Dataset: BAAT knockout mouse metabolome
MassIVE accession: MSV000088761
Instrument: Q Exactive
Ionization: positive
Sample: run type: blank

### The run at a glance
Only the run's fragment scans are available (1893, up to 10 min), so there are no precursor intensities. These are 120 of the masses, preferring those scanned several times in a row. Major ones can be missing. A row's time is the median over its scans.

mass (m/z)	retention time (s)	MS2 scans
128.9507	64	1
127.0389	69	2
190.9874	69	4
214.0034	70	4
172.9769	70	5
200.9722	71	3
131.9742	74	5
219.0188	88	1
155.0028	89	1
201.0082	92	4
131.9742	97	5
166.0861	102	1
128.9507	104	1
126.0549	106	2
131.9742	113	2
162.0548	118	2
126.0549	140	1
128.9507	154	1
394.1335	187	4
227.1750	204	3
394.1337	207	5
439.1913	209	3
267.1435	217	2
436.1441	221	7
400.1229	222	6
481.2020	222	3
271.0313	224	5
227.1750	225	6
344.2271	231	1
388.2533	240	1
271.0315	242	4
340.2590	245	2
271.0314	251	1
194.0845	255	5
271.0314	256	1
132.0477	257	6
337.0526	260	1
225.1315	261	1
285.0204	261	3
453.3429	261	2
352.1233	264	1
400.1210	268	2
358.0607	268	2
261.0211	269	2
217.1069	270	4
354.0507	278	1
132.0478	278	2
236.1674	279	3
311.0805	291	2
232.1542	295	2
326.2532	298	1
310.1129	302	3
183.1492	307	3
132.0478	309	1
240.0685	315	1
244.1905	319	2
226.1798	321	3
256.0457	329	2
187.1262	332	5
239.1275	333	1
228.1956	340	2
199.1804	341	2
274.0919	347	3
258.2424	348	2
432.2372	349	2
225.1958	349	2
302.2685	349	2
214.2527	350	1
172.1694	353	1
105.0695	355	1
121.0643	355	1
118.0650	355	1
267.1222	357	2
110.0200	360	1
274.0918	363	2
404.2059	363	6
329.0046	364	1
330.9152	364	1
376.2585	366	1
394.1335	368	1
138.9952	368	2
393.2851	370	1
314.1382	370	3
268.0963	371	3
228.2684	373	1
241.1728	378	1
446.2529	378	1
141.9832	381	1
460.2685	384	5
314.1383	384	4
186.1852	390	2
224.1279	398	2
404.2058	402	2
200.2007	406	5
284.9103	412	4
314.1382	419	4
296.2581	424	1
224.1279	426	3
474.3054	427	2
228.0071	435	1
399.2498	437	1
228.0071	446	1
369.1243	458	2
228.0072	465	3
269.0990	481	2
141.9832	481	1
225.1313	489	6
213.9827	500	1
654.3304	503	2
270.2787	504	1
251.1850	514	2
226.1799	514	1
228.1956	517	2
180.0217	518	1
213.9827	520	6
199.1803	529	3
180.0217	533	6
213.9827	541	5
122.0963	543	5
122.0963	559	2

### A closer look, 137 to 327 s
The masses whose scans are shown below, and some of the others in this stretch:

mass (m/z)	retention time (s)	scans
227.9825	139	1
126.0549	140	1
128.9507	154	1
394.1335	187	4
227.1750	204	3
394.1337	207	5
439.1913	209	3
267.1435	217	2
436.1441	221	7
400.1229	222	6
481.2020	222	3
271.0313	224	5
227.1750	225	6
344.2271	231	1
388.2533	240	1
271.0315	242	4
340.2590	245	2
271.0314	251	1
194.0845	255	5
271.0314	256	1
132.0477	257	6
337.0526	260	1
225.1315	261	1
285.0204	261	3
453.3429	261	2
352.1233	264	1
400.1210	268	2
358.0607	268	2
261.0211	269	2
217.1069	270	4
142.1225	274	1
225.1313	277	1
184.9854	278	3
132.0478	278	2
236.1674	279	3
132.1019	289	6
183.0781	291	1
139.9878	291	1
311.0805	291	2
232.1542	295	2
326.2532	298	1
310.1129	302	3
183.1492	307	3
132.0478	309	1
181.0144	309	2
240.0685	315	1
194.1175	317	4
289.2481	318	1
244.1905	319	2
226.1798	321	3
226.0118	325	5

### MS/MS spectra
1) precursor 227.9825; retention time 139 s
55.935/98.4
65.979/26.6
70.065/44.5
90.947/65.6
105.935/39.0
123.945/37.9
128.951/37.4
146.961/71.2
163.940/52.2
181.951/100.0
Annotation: Reads as inorganic or metal-containing ion. (p = 0.80)

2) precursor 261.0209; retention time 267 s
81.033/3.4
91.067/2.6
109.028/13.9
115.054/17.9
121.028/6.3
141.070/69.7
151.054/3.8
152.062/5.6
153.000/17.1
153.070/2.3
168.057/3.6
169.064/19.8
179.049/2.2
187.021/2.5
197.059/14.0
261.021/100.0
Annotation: C13H9O4S+; most likely C13H8O4S as [M+H]+. No structure assigned. (p = 0.82).
Fragment ions:
81.033 C5H5O+
109.028 C6H5O2+
115.054 C9H7+
121.028 C7H5O2+
141.070 C11H9+
151.054 C12H7+
153.000 C7H5O2S+
169.064 C12H9O+
197.059 C13H9O2+
261.021 C13H9O4S+ (precursor)
Chance of each structure for C13H8O4S [M+H]+:
O=C1Oc2ccccc2S(=O)(=O)c2ccccc21 (in silico) 7%
3-hydroxy-10,10-dioxothioxanthen-9-one, O=C1c2ccccc2S(=O)(=O)c2cc(O)ccc21 6%
O=C1c2ccccc2OS(=O)(=O)c2ccccc21 (in silico) 5%
10,10-dioxophenoxathiine-3-carbaldehyde, O=Cc1ccc2c(c1)Oc1ccccc1S2(=O)=O 3%
other 79%

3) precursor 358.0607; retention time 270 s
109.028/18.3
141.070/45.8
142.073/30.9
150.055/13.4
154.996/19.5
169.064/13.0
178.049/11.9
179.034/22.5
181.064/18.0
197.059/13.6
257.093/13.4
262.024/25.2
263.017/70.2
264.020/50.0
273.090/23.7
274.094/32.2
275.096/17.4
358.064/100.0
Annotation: Reads as metal adduct ion. (p = 0.66)

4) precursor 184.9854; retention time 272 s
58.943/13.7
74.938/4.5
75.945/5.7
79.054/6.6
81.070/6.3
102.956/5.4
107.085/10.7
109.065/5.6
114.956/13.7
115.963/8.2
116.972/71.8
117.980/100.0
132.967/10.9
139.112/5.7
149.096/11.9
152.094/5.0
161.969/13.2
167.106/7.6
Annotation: Reads as inorganic or metal-containing ion. (p = 0.80)

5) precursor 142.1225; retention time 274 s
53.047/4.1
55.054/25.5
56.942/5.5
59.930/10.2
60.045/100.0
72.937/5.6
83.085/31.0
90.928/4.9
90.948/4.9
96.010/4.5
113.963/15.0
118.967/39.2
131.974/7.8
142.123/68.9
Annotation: C8H16NO+; most likely C8H15NO as [M+H]+. No structure assigned. (p = 0.86).
Fragment ions:
55.054 C4H7+
60.045 C2H6NO+
83.085 C6H11+
142.123 C8H16NO+ (precursor)
Chance of each structure for C8H15NO [M+H]+:
N-Cyclohexylacetamide, CC(=O)NC1CCCCC1 49%
other 51%

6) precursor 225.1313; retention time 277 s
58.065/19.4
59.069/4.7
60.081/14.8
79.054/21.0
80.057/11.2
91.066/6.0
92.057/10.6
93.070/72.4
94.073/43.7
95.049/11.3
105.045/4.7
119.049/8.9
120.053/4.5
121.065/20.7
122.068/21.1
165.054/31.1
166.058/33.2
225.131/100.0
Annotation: Losses from the precursor: C3H9N to 166.058. By mass alone: 121.065 C8H9O+, 95.049 C6H7O+, 93.070 C7H9+, 79.054 C6H7+, 60.081 C3H10N+, 58.065 C3H8N+.

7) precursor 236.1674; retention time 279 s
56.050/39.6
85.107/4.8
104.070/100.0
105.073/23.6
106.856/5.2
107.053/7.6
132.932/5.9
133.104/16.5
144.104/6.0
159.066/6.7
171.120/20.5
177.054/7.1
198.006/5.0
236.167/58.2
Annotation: Candidate ion formulas, none certain: C11H26NO2S+, score 0.68. If right, neutral C11H25NO2S, [M+H]+. Assuming C11H26NO2S+: assigned ions: 171.120 C10H19S+, 133.104 C7H17S+, 107.053 C4H11OS+, 104.070 C4H10NO2+, 56.050 C3H6N+.

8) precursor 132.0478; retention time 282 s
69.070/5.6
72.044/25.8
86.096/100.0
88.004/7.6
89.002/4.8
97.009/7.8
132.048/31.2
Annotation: Best ion formula, uncertain: C5H10NOS+. May be an in-source fragment. Much of the strong signal is not assigned to this ion.

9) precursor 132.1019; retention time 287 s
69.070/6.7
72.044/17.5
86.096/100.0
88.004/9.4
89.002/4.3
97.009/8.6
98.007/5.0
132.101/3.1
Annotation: Tentatively Leucine, CC(C)CC(N)C(=O)O or a related isomer (C6H13NO2, [M+H]+). (p = 0.68).
Fragment ions:
69.070 C5H9+
72.044 C3H6NO+
86.096 C5H12N+
132.101 C6H14NO2+ (precursor)

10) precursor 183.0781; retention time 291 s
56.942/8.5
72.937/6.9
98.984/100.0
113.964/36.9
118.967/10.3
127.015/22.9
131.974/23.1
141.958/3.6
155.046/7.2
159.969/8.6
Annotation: Likely Triethyl phosphate, CCOP(=O)(OCC)OCC (C6H15O4P, [M+H]+). This scan alone may not settle the call. (p = 0.72).
Fragment ions:
98.984 H4O4P+
127.015 C2H8O4P+
155.046 C4H12O4P+
Chance of each structure for C6H15O4P [M+H]+:
Triethyl phosphate, CCOP(=O)(OCC)OCC 72%
other 28%

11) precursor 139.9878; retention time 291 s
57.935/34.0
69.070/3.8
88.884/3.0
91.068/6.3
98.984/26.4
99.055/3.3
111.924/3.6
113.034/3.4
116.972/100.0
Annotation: Reads as inorganic or metal-containing ion. (p = 0.80)

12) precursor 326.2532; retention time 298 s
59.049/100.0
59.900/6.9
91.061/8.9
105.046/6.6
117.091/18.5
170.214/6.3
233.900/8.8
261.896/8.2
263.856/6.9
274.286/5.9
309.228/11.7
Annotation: Best ion formula, uncertain: C15H36NO6+. This scan alone may not settle the call. (p = 0.71).
Fragment ions:
59.049 C3H7O+
117.091 C6H13O2+
Chance of each structure for C15H32O6 [M+NH4]+:
PPG (5), CC(O)COC(C)COC(C)COC(C)COC(C)CO 19%
other 81%

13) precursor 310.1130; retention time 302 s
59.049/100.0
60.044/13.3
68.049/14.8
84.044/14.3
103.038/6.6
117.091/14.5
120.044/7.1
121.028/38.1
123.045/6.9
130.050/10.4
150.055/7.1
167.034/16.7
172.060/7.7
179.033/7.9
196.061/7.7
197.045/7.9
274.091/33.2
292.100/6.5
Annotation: Likely N-acetylneuraminate, CC(=O)NC1C(O)CC(O)(C(=O)O)OC1C(O)C(O)CO or a close isomer (C11H19NO9, [M+H]+). (p = 0.71). Class: Organooxygen compounds.
Fragment ions:
59.049 C3H7O+
60.044 C2H6NO+
68.049 C4H6N+
84.044 C4H6NO+
103.038 C4H7O3+
117.091 C6H13O2+
120.044 C7H6NO+
121.028 C7H5O2+
123.045 C7H7O2+
130.050 C5H8NO3+
150.055 C8H8NO2+
167.034 C8H7O4+
172.060 C7H10NO4+
179.033 C9H7O4+
196.061 C9H10NO4+
197.045 C9H9O5+
274.091 C11H16NO7+
Chance of each structure for C11H19NO9 [M+H]+:
N-acetylneuraminate, CC(=O)NC1C(O)CC(O)(C(=O)O)OC1C(O)C(O)CO 36%
Aceneuramic acid, CC(=O)NC(C(O)CC(=O)C(=O)O)C(O)C(O)C(O)CO 16%
CC(=O)NC(C(O)C(O)CO)C1OC(O)(C(=O)O)CC1O 7%
CC(=O)NC1C(O)CC2(OC1C(O)C(O)CO)OC2(O)O 7%
CC(=O)NC1C(O)CC(O)(C(=O)O)OC(C(O)CO)C1O 5%
other 29%

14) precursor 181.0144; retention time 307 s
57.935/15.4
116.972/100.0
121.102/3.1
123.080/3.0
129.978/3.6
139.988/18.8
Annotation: Reads as inorganic or metal-containing ion. (p = 0.80)

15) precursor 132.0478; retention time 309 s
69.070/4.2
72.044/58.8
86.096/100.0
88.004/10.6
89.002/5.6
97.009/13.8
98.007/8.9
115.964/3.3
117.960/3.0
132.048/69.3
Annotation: Best ion formula, uncertain: C5H10NOS+. May be an in-source fragment.

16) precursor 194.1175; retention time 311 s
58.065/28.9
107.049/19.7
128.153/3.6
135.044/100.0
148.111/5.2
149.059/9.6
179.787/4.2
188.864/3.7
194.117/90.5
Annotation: [M]+ of C11H16NO2; best candidate, uncertain: (4-carboxyphenyl)methyl-trimethylazanium, C[N+](C)(C)Cc1ccc(C(=O)O)cc1. (p = 0.57).
Fragment ions:
58.065 C3H8N+
107.049 C7H7O+
135.044 C8H7O2+
148.111 C10H14N+
149.059 C9H9O2+
194.117 C11H16NO2+ (precursor)
Chance of each structure for C11H16NO2 [M]+:
(4-carboxyphenyl)methyl-trimethylazanium, C[N+](C)(C)Cc1ccc(C(=O)O)cc1 57%
(3-carboxyphenyl)methyl-trimethylazanium, C[N+](C)(C)Cc1cccc(C(=O)O)c1 6%
other 37%

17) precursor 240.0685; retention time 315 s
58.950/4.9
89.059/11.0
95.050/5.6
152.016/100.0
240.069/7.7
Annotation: C11H14NO3S+; most likely C11H13NO3S as [M+H]+. No structure assigned. (p = 0.81).
Fragment ions:
95.050 C6H7O+
152.016 C7H6NOS+
240.069 C11H14NO3S+ (precursor)

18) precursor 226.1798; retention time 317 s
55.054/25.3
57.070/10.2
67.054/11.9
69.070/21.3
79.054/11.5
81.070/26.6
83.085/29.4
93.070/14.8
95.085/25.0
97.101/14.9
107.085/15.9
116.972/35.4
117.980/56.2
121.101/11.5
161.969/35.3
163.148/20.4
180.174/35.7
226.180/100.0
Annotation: Best ion formula, uncertain: C13H24NO2+. (p = 0.81).
Fragment ions:
55.054 C4H7+
57.070 C4H9+
67.054 C5H7+
69.070 C5H9+
79.054 C6H7+
81.070 C6H9+
83.085 C6H11+
93.070 C7H9+
95.085 C7H11+
97.101 C7H13+
107.085 C8H11+
121.101 C9H13+
163.148 C12H19+
180.174 C12H22N+
226.180 C13H24NO2+ (precursor)
Chance of each structure for C13H25NO3 [M+H-H2O]+:
13-amino-13-oxotridecanoic acid, NC(=O)CCCCCCCCCCCC(=O)O (in silico) 11%
other 89%

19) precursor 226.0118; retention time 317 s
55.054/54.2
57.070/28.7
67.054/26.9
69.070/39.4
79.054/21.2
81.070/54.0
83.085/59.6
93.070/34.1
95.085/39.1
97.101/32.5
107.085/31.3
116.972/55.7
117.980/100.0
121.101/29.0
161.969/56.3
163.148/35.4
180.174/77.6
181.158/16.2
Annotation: Reads as inorganic or metal-containing ion. This scan alone may not settle the call. (p = 0.78)

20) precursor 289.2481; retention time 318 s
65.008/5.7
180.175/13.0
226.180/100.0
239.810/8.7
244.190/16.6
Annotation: C15H33N2O3+; most likely C15H32N2O3 as [M+H]+. No structure assigned. (p = 0.70).
Fragment ions:
180.175 C12H22N+
226.180 C13H24NO2+
244.190 C13H26NO3+

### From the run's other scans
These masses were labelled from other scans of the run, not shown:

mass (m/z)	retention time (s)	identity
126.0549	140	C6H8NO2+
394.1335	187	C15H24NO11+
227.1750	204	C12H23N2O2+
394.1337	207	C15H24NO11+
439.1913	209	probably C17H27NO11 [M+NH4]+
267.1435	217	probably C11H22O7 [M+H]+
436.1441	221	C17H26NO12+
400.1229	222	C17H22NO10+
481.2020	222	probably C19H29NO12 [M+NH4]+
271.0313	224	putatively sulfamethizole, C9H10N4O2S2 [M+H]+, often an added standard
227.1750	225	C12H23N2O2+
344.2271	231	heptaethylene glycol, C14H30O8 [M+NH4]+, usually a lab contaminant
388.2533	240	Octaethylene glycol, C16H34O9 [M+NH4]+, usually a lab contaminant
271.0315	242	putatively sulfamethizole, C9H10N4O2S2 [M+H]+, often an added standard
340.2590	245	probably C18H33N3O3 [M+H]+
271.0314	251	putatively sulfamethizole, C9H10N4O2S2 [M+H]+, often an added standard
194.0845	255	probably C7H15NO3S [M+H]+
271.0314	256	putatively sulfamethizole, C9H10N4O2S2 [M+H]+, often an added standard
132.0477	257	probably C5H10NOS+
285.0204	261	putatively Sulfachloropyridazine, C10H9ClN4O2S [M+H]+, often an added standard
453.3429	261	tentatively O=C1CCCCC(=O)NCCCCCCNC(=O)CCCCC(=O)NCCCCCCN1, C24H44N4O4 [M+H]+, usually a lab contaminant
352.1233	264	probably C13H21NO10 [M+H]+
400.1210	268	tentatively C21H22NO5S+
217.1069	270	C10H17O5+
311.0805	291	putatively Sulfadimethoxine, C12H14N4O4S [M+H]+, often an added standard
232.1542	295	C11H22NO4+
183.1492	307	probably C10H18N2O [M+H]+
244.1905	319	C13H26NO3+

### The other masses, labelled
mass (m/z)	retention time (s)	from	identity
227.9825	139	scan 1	probably an inorganic or metal-containing ion
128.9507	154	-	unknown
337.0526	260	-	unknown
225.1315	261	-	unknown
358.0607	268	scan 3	probably a metal adduct ion
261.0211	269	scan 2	probably C13H8O4S [M+H]+
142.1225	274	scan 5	probably C8H15NO [M+H]+
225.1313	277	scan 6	unknown
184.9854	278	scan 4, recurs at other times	probably an inorganic or metal-containing ion (perhaps background, or a peak's tail)
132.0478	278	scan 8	tentatively C5H10NOS+ (the spectrum may be mixed)
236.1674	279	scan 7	unknown
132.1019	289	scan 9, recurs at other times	tentatively Leucine or an isomer, C6H13NO2 [M+H]+ (perhaps background, or a peak's tail)
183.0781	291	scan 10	likely Triethyl phosphate, C6H15O4P [M+H]+, usually a lab contaminant
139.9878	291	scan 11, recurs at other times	probably an inorganic or metal-containing ion (perhaps background, or a peak's tail)
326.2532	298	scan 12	tentatively C15H36NO6+
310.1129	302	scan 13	likely N-acetylneuraminate or an isomer, C11H19NO9 [M+H]+
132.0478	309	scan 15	tentatively C5H10NOS+
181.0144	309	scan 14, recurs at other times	probably an inorganic or metal-containing ion (perhaps background, or a peak's tail)
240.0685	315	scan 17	probably C11H13NO3S [M+H]+
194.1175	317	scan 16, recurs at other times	tentatively (4-carboxyphenyl)methyl-trimethylazanium, C11H16NO2 [M]+, usually a lab contaminant (perhaps background, or a peak's tail)
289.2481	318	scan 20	probably C15H32N2O3 [M+H]+
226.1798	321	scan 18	tentatively C13H24NO2+
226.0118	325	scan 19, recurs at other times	probably an inorganic or metal-containing ion (perhaps background, or a peak's tail)